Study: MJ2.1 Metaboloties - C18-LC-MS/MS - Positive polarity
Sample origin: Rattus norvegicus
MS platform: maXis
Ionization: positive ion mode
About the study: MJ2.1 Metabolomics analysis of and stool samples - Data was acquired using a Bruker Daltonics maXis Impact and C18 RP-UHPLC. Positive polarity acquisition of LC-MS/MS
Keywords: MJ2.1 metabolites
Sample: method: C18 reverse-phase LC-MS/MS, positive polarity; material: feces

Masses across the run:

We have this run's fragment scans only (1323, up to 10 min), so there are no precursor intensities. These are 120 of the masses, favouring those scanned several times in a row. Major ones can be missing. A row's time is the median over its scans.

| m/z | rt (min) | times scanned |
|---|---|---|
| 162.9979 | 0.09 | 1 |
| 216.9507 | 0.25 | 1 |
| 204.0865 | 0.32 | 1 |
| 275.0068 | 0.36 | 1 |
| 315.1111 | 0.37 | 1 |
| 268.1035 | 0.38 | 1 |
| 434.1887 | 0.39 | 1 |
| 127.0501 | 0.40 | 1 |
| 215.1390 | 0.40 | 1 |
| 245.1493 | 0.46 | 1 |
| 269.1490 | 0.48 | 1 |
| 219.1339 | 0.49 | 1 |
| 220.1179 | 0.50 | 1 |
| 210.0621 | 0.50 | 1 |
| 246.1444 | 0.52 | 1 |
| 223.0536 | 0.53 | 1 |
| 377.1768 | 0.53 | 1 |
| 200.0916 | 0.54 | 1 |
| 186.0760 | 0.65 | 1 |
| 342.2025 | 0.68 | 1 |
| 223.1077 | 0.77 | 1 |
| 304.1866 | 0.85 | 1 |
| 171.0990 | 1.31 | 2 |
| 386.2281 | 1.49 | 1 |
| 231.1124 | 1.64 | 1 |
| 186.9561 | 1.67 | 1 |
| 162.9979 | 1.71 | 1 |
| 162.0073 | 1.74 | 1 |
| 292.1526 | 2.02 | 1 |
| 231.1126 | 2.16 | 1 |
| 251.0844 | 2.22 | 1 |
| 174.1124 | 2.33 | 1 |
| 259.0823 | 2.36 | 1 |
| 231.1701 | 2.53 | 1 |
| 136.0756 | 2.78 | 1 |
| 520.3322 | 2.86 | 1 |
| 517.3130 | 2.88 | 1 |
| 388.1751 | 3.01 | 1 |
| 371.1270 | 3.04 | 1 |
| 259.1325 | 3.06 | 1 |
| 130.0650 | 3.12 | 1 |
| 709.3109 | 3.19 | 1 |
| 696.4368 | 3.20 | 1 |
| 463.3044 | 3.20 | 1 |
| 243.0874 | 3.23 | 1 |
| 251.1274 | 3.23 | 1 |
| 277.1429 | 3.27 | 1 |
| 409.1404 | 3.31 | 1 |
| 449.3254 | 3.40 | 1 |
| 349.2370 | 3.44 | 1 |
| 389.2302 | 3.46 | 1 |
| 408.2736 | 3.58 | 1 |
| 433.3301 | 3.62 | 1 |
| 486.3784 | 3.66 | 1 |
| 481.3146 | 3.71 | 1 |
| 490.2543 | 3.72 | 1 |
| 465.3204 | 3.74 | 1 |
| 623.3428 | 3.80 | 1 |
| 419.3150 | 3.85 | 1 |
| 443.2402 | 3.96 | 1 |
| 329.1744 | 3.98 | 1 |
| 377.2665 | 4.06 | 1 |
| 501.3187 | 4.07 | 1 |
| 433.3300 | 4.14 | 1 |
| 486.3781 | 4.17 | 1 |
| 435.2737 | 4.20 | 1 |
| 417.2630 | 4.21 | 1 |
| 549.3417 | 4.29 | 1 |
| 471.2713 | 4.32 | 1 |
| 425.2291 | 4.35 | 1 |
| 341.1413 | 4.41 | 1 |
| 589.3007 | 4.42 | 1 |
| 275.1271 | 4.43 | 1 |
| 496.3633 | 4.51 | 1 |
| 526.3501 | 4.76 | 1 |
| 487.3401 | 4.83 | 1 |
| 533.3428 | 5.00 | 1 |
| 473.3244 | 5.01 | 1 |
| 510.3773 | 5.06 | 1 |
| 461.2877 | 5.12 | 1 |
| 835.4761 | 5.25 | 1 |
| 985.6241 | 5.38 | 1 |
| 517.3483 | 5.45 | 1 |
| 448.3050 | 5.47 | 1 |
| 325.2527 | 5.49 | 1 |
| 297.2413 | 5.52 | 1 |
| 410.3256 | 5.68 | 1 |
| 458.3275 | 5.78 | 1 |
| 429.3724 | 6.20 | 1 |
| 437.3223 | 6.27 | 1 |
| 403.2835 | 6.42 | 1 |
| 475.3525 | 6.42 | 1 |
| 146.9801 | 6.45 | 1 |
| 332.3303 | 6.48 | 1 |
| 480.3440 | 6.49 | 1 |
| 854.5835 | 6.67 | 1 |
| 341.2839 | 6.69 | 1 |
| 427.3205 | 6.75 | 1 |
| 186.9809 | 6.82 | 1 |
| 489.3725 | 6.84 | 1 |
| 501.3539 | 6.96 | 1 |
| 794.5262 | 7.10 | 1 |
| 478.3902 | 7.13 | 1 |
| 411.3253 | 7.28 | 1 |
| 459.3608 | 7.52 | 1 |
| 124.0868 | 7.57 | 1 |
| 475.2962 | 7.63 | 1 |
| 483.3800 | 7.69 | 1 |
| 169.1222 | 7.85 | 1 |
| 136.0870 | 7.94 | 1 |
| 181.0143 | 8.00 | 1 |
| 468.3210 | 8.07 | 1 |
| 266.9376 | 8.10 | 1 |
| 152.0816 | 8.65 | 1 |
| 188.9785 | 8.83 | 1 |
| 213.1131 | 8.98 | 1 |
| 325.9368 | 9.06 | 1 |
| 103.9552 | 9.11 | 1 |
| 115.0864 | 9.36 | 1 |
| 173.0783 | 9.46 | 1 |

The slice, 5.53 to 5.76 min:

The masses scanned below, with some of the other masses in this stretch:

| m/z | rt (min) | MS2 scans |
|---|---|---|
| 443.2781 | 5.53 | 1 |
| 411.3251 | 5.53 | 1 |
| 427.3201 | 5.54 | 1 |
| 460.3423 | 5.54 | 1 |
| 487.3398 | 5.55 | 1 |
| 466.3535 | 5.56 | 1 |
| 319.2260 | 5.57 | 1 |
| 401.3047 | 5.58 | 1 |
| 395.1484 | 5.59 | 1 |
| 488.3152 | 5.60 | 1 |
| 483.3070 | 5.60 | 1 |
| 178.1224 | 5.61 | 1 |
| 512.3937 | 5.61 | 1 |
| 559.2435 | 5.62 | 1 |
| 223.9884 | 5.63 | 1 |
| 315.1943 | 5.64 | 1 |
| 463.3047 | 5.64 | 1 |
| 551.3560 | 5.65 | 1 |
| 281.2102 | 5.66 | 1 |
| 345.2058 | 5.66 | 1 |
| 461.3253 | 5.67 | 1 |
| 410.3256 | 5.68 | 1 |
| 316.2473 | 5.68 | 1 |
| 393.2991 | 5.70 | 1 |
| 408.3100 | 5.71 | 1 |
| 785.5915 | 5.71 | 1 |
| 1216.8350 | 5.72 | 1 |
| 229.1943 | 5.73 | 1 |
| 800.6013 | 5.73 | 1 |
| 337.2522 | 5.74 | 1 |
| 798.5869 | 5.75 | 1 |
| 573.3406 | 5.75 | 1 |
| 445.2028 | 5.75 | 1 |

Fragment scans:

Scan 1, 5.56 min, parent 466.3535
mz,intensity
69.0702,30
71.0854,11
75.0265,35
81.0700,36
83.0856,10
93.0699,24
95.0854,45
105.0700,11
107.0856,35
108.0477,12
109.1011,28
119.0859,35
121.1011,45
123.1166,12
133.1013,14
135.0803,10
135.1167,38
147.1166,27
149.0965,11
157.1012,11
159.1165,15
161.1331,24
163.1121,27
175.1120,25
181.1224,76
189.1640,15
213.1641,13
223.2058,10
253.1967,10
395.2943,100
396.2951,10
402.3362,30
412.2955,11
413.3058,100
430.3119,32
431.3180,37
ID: Composition C27H48NO5+; not identified further. (p = 0.98).
Annotated peaks:
69.0702 = C5H9+
71.0854 = C5H11+
81.0700 = C6H9+
83.0856 = C6H11+
93.0699 = C7H9+
95.0854 = C7H11+
105.0700 = C8H9+
107.0856 = C8H11+
109.1011 = C8H13+
119.0859 = C9H11+
121.1011 = C9H13+
123.1166 = C9H15+
133.1013 = C10H13+
135.0803 = C9H11O+
135.1167 = C10H15+
147.1166 = C11H15+
149.0965 = C10H13O+
157.1012 = C12H13+
159.1165 = C12H15+
161.1331 = C12H17+
163.1121 = C11H15O+
175.1120 = C12H15O+
181.1224 = C11H17O2+
189.1640 = C14H21+
213.1641 = C16H21+
223.2058 = C15H27O+
395.2943 = C27H39O2+
402.3362 = C26H44NO2+ loss of CH2O2 + H2O
412.2955 = C27H40O3+•
413.3058 = C27H41O3+ loss of 2 H2O + NH3

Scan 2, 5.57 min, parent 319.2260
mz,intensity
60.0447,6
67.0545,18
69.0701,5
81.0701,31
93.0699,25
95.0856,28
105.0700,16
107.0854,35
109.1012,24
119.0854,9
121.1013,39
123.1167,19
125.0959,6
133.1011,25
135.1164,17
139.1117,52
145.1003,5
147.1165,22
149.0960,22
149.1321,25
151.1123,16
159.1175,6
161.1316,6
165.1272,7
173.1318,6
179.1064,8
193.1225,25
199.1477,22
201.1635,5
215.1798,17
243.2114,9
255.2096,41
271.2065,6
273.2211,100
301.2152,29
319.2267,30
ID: Composition C20H31O3+; not identified further. (p = 1.00). Likely class: Prenol lipids.
Annotated peaks:
67.0545 = C5H7+
69.0701 = C5H9+
81.0701 = C6H9+
93.0699 = C7H9+
95.0856 = C7H11+
105.0700 = C8H9+
107.0854 = C8H11+
109.1012 = C8H13+
119.0854 = C9H11+
121.1013 = C9H13+
123.1167 = C9H15+
125.0959 = C8H13O+
133.1011 = C10H13+
135.1164 = C10H15+
139.1117 = C9H15O+
145.1003 = C11H13+
147.1165 = C11H15+
149.0960 = C10H13O+
149.1321 = C11H17+
151.1123 = C10H15O+
159.1175 = C12H15+
161.1316 = C12H17+
165.1272 = C11H17O+
173.1318 = C13H17+
179.1064 = C11H15O2+
193.1225 = C12H17O2+
199.1477 = C15H19+
201.1635 = C15H21+
215.1798 = C16H23+
243.2114 = C18H27+ loss of C2H4O3
255.2096 = C19H27+ loss of CH2O2 + H2O
271.2065 = C19H27O+ loss of CH4O2
273.2211 = C19H29O+ loss of CH2O2
301.2152 = C20H29O2+ loss of H2O
319.2267 = precursor

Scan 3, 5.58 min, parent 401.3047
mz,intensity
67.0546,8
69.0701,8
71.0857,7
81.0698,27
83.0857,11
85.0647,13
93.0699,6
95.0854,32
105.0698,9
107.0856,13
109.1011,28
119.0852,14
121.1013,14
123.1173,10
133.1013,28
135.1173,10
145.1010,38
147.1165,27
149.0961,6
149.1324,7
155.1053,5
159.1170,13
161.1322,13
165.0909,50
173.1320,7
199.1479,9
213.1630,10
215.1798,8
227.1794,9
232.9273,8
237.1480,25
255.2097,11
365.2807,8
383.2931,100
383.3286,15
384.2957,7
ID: Composition C26H41O3+; not identified further. (p = 1.00).
Annotated peaks:
67.0546 = C5H7+
69.0701 = C5H9+
71.0857 = C5H11+
81.0698 = C6H9+
83.0857 = C6H11+
85.0647 = C5H9O+
93.0699 = C7H9+
95.0854 = C7H11+
105.0698 = C8H9+
107.0856 = C8H11+
109.1011 = C8H13+
119.0852 = C9H11+
121.1013 = C9H13+
123.1173 = C9H15+
133.1013 = C10H13+
135.1173 = C10H15+
145.1010 = C11H13+
147.1165 = C11H15+
149.0961 = C10H13O+
149.1324 = C11H17+
159.1170 = C12H15+
161.1322 = C12H17+
165.0909 = C10H13O2+
173.1320 = C13H17+
199.1479 = C15H19+
213.1630 = C16H21+
215.1798 = C16H23+
227.1794 = C17H23+
237.1480 = C14H21O3+
255.2097 = C19H27+
383.2931 = C26H39O2+ loss of H2O

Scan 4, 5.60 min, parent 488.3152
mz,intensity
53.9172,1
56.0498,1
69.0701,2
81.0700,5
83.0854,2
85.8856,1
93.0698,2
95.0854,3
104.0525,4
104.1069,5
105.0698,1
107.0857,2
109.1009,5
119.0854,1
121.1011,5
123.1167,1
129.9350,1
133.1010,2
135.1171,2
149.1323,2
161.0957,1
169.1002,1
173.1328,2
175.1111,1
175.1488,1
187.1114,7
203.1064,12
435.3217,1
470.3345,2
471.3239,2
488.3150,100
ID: Best ion formula, uncertain: C32H42NO3+. A better scan would help confirm this. (p = 0.69).
Annotated peaks:
56.0498 = C3H6N+
69.0701 = C5H9+
81.0700 = C6H9+
83.0854 = C6H11+
93.0698 = C7H9+
95.0854 = C7H11+
104.1069 = C5H14NO+
105.0698 = C8H9+
107.0857 = C8H11+
109.1009 = C8H13+
119.0854 = C9H11+
121.1011 = C9H13+
123.1167 = C9H15+
133.1010 = C10H13+
135.1171 = C10H15+
149.1323 = C11H17+
161.0957 = C11H13O+
169.1002 = C13H13+
173.1328 = C13H17+
175.1111 = C12H15O+
175.1488 = C13H19+
187.1114 = C13H15O+
203.1064 = C13H15O2+
488.3150 = precursor

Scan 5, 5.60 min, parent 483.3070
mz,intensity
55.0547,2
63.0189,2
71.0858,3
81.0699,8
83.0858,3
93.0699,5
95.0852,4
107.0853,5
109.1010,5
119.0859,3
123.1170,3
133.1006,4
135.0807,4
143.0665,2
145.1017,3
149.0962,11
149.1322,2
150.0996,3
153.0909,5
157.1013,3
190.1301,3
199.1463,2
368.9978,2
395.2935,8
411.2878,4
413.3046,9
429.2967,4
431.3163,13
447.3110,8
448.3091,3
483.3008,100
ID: Small ions: 157.1013 C12H13+, 149.1322 C11H17+, 149.0962 C10H13O+, 145.1017 C11H13+, 135.0807 C9H11O+, 133.1006 C10H13+, 123.1170 C9H15+, 119.0859 C9H11+, 109.1010 C8H13+, 107.0853 C8H11+, 95.0852 C7H11+, 93.0699 C7H9+, 83.0858 C6H11+, 81.0699 C6H9+, 71.0858 C5H11+, 55.0547 C4H7+. Tentative formulas, best first: C28H44NaO5+, score 0.09. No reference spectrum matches.

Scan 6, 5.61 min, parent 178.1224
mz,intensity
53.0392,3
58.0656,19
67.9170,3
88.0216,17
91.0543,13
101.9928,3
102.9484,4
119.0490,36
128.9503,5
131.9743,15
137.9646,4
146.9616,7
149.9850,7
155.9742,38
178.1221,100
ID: Composition C11H16NO+; not identified further.

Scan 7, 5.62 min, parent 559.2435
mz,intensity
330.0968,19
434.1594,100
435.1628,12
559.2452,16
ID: Tentative formulas, best first: C27H40N2NaO7S+, score 0.24. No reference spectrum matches.

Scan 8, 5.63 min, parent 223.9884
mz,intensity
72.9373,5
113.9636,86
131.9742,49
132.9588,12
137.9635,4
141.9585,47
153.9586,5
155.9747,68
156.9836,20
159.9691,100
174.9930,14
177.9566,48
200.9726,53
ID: Reads as inorganic or metal-containing ion. (p = 0.80)

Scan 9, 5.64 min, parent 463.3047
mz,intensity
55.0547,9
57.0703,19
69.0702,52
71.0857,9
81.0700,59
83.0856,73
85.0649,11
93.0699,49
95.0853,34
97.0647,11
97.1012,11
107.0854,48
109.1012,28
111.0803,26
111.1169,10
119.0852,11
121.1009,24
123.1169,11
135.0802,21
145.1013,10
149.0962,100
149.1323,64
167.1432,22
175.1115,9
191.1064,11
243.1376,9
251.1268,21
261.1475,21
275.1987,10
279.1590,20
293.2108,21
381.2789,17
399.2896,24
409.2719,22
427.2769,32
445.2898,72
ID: Composition C27H43O6+; not identified further. (p = 0.97).
Annotated peaks:
55.0547 = C4H7+
57.0703 = C4H9+
69.0702 = C5H9+
71.0857 = C5H11+
81.0700 = C6H9+
83.0856 = C6H11+
85.0649 = C5H9O+
93.0699 = C7H9+
95.0853 = C7H11+
97.0647 = C6H9O+
97.1012 = C7H13+
107.0854 = C8H11+
109.1012 = C8H13+
111.0803 = C7H11O+
111.1169 = C8H15+
119.0852 = C9H11+
121.1009 = C9H13+
123.1169 = C9H15+
135.0802 = C9H11O+
145.1013 = C11H13+
149.0962 = C10H13O+
149.1323 = C11H17+
167.1432 = C11H19O+
175.1115 = C12H15O+
191.1064 = C12H15O2+
243.1376 = C16H19O2+
251.1268 = C14H19O4+
261.1475 = C16H21O3+
279.1590 = C16H23O4+
293.2108 = C18H29O3+
381.2789 = C26H37O2+
399.2896 = C26H39O3+ loss of CH2O2 + H2O
409.2719 = C27H37O3+ loss of 3 H2O

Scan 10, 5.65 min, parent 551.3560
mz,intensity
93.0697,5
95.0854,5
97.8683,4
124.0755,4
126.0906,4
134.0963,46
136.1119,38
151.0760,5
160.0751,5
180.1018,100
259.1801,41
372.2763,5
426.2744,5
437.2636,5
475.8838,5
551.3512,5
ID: Small ions: 151.0760 C9H11O2+, 136.1119 C9H14N+, 134.0963 C9H12N+. No formula scored well. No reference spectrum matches.

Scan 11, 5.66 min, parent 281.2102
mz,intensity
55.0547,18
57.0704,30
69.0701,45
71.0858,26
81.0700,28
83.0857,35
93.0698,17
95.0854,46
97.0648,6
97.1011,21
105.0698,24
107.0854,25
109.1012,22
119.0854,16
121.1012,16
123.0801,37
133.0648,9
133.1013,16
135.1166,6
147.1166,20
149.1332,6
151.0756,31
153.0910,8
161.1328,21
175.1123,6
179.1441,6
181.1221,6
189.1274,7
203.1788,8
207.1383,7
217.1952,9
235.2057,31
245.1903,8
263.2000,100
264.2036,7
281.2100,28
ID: Composition C17H29O3+; not identified further. (p = 0.98).
Annotated peaks:
55.0547 = C4H7+
57.0704 = C4H9+
69.0701 = C5H9+
71.0858 = C5H11+
81.0700 = C6H9+
83.0857 = C6H11+
93.0698 = C7H9+
95.0854 = C7H11+
97.0648 = C6H9O+
97.1011 = C7H13+
105.0698 = C8H9+
107.0854 = C8H11+
109.1012 = C8H13+
119.0854 = C9H11+
121.1012 = C9H13+
123.0801 = C8H11O+
133.0648 = C9H9O+
133.1013 = C10H13+
135.1166 = C10H15+
147.1166 = C11H15+
149.1332 = C11H17+
151.0756 = C9H11O2+
153.0910 = C9H13O2+
161.1328 = C12H17+
181.1221 = C11H17O2+
203.1788 = C15H23+ loss of C2H6O3
207.1383 = C13H19O2+ loss of C4H10O
217.1952 = C16H25+ loss of CH2O2 + H2O
235.2057 = C16H27O+ loss of CH2O2
245.1903 = C17H25O+ loss of 2 H2O
263.2000 = C17H27O2+ loss of H2O
281.2100 = precursor

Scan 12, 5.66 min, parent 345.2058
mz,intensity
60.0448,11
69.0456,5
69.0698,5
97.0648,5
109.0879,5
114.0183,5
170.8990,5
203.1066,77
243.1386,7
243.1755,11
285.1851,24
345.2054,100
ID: Ion C21H29O4+, likely [M+H]+ of C21H28O4; structure open. (p = 0.94). Likely class: Prenol lipids.
Annotated peaks:
69.0698 = C5H9+
97.0648 = C6H9O+
203.1066 = C13H15O2+
243.1386 = C16H19O2+
285.1851 = C19H25O2+ loss of C2H4O2
345.2054 = precursor
Ranked candidates for C21H28O4 [M+H]+:
COC(=O)C1(C)CCCC2(C)c3cc(O)c(C(C)C)cc3C(=O)CC12 (0.13)
COC(=O)C1(C)CCCC2(C)c3cc(OC)c(C(C)=O)cc3CCC12 (0.10)
COC(=O)C1(C)CCCC2(C)c3ccc(C(C)C)cc3OC(=O)CC12 (0.05)
not listed (0.72)

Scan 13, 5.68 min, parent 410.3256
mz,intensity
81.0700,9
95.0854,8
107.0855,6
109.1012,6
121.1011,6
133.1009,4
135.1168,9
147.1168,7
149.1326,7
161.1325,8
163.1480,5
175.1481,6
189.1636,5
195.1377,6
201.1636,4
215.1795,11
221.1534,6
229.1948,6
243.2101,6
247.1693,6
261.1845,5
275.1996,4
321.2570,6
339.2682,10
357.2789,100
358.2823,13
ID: [M+NH4]+ of Deoxycholic acid (C24H40O4); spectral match. C12(C)CCC(O)CC1CCC1C2CC(O)C2(C)C(C(C)CCC(=O)O)CCC12 The spectrum does not separate it from ChenoDeoxyCholic acid (CC(CCC(=O)O)C1CCC2C3C(O)CC4CC(O)CCC4(C)C3CCC12C).
Annotated peaks:
81.0700 = C6H9+
95.0854 = C7H11+
107.0855 = C8H11+
109.1012 = C8H13+
121.1011 = C9H13+
133.1009 = C10H13+
135.1168 = C10H15+
147.1168 = C11H15+
149.1326 = C11H17+
161.1325 = C12H17+
163.1480 = C12H19+
175.1481 = C13H19+
189.1636 = C14H21+
195.1377 = C12H19O2+
201.1636 = C15H21+
215.1795 = C16H23+
221.1534 = C14H21O2+
321.2570 = C24H33+
339.2682 = C24H35O+
357.2789 = C24H37O2+ loss of 2 H2O + NH3

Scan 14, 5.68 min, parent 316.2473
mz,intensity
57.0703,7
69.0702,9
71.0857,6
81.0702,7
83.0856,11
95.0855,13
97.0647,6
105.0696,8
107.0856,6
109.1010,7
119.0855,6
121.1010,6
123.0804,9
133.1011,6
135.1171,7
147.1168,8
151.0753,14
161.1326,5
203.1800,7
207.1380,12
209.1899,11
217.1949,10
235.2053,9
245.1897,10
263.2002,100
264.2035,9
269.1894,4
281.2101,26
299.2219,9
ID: Best ion formula, uncertain: C17H34NO4+. (p = 0.80).
Annotated peaks:
57.0703 = C4H9+
69.0702 = C5H9+
71.0857 = C5H11+
81.0702 = C6H9+
83.0856 = C6H11+
95.0855 = C7H11+
97.0647 = C6H9O+
105.0696 = C8H9+
107.0856 = C8H11+
109.1010 = C8H13+
119.0855 = C9H11+
121.1010 = C9H13+
123.0804 = C8H11O+
133.1011 = C10H13+
135.1171 = C10H15+
147.1168 = C11H15+
151.0753 = C9H11O2+
161.1326 = C12H17+
203.1800 = C15H23+
209.1899 = C14H25O+
217.1949 = C16H25+
235.2053 = C16H27O+
245.1897 = C17H25O+
263.2002 = C17H27O2+ loss of 2 H2O + NH3
281.2101 = C17H29O3+ loss of H2O + NH3
299.2219 = C17H31O4+ loss of NH3

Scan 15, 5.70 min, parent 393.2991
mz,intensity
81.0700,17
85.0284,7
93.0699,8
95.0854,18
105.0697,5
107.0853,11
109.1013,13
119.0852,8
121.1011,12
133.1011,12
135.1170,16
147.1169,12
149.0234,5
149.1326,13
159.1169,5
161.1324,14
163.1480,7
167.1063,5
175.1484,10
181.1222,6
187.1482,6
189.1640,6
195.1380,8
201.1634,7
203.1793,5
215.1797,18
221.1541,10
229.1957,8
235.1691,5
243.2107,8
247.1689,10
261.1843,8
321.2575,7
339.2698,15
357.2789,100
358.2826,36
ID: Comes out with scan 13, and together they fit one molecule, C24H40O4, as [M+NH4]+ there and [M+H]+ here. [M+H]+ of C24H40O4; a weak lead is Deoxycholic acid, CC(CCC(=O)O)C1CCC2C3CCC4CC(O)CCC4(C)C3CC(O)C12C or something close to it. (p = 0.70). Likely class: Steroids and steroid derivatives.
Annotated peaks:
81.0700 = C6H9+
85.0284 = C4H5O2+
93.0699 = C7H9+
95.0854 = C7H11+
105.0697 = C8H9+
107.0853 = C8H11+
109.1013 = C8H13+
119.0852 = C9H11+
121.1011 = C9H13+
133.1011 = C10H13+
135.1170 = C10H15+
147.1169 = C11H15+
149.0234 = C8H5O3+
149.1326 = C11H17+
159.1169 = C12H15+
161.1324 = C12H17+
163.1480 = C12H19+
167.1063 = C10H15O2+
175.1484 = C13H19+
181.1222 = C11H17O2+
187.1482 = C14H19+
189.1640 = C14H21+
195.1380 = C12H19O2+
201.1634 = C15H21+
203.1793 = C15H23+
215.1797 = C16H23+
221.1541 = C14H21O2+
229.1957 = C17H25+
235.1691 = C15H23O2+
243.2107 = C18H27+
247.1689 = C16H23O2+
261.1843 = C17H25O2+
321.2575 = C24H33+
357.2789 = C24H37O2+ loss of 2 H2O
Ranked candidates for C24H40O4 [M+H]+:
Deoxycholic acid, CC(CCC(=O)O)C1CCC2C3CCC4CC(O)CCC4(C)C3CC(O)C12C (0.38)
Hyodeoxycholic acid, CC(CCC(=O)O)C1CCC2C3CC(O)C4CC(O)CCC4(C)C3CCC12C (0.11)
ChenoDeoxyCholic acid, CC(CCC(=O)O)C1CCC2C3C(O)CC4CC(O)CCC4(C)C3CCC12C (0.11)
CC(CCC(=O)O)C1CCC2C3CCC4CC(O)CCC4(C)C3C(O)CC12C (0.04)
not listed (0.36)

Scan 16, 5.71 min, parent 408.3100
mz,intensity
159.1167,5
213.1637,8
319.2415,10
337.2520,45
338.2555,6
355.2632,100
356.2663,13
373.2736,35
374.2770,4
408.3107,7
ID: [M+NH4]+ of C24H38O4; a weak lead is 7alpha-hydroxy-3-oxo-5beta-cholan-24-oate, CC(CCC(=O)O)C1CCC2C3C(O)CC4CC(=O)CCC4(C)C3CCC12C or something close to it. (p = 0.68). Likely class: Steroids and steroid derivatives.
Annotated peaks:
159.1167 = C12H15+
213.1637 = C16H21+
319.2415 = C24H31+
337.2520 = C24H33O+
355.2632 = C24H35O2+ loss of 2 H2O + NH3
373.2736 = C24H37O3+ loss of H2O + NH3
408.3107 = precursor

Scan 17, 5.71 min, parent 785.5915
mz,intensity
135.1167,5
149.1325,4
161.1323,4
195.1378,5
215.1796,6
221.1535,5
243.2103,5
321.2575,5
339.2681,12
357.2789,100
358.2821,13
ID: Comes out with scan 13, and together they fit one molecule, C24H40O4, as [M+NH4]+ there and [2M+H]+ here. So this ion is probably C48H81O8+.
Annotated peaks:
135.1167 = C10H15+
149.1325 = C11H17+
161.1323 = C12H17+
195.1378 = C12H19O2+
215.1796 = C16H23+
221.1535 = C14H21O2+
243.2103 = C18H27+
321.2575 = C24H33+
339.2681 = C24H35O+
357.2789 = C24H37O2+

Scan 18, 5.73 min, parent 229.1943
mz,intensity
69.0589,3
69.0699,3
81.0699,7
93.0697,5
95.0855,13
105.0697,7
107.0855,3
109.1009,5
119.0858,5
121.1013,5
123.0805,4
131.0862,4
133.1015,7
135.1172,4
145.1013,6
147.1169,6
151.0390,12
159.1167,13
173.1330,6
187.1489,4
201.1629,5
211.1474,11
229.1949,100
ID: Composition C17H25+; not identified further. (p = 0.99).
Annotated peaks:
69.0699 = C5H9+
81.0699 = C6H9+
93.0697 = C7H9+
95.0855 = C7H11+
105.0697 = C8H9+
107.0855 = C8H11+
109.1009 = C8H13+
119.0858 = C9H11+
121.1013 = C9H13+
131.0862 = C10H11+ loss of C7H14
133.1015 = C10H13+ loss of C7H12
135.1172 = C10H15+ loss of C7H10
145.1013 = C11H13+ loss of C6H12
147.1169 = C11H15+ loss of C6H10
159.1167 = C12H15+ loss of C5H10
173.1330 = C13H17+ loss of C4H8
187.1489 = C14H19+ loss of C3H6
201.1629 = C15H21+ loss of C2H4
229.1949 = precursor

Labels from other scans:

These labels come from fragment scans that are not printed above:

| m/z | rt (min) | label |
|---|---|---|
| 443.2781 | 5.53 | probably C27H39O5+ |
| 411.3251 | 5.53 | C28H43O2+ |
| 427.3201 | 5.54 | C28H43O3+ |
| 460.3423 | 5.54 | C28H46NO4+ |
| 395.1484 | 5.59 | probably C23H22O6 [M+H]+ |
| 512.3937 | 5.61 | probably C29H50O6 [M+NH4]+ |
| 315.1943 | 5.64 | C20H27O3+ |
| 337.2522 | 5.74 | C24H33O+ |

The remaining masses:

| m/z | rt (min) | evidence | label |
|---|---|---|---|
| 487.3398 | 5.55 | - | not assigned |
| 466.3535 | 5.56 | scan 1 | C27H48NO5+ |
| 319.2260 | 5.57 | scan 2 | C20H31O3+ |
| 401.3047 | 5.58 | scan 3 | C26H41O3+ |
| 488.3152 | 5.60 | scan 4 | tentatively C32H42NO3+ |
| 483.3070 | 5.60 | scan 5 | not assigned |
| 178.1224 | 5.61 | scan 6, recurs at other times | probably C11H16NO+ (perhaps background, or a peak's tail) |
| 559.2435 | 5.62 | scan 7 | not assigned |
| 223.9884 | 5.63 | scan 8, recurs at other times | probably an inorganic or metal-containing ion (perhaps background, or a peak's tail) |
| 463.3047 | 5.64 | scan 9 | C27H43O6+ |
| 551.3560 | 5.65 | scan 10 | not assigned |
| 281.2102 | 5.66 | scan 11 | C17H29O3+ |
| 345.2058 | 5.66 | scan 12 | probably C21H28O4 [M+H]+ |
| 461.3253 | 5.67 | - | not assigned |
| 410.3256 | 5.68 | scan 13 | putatively Deoxycholic acid or an isomer, C24H40O4 [M+NH4]+ |
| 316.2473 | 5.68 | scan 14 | tentatively C17H34NO4+ |
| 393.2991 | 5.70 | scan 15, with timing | probably [M+H]+ of the molecule that gives 410.3256 (putatively Deoxycholic acid or an isomer) |
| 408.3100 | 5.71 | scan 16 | tentatively 7alpha-hydroxy-3-oxo-5beta-cholan-24-oate or an isomer, C24H38O4 [M+NH4]+ |
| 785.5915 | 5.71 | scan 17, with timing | probably [2M+H]+ of the molecule that gives 410.3256 (putatively Deoxycholic acid or an isomer) |
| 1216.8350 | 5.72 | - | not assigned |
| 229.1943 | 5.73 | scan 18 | C17H25+ |
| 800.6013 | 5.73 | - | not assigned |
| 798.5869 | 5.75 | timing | probably [2M+NH4]+ of the molecule that gives 408.3100 (tentatively 7alpha-hydroxy-3-oxo-5beta-cholan-24-oate or an isomer) |
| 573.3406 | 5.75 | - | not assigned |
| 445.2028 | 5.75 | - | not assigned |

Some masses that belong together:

- At 5.68 min, 3 masses probably come from one molecule, putatively Deoxycholic acid or an isomer (C24H40O4): 410.3256 [M+NH4]+, 393.2991 [M+H]+ and 785.5915 [2M+H]+.
- At 5.71 min, 2 masses probably come from one molecule, tentatively 7alpha-hydroxy-3-oxo-5beta-cholan-24-oate or an isomer (C24H38O4): 408.3100 [M+NH4]+ and 798.5869 [2M+NH4]+.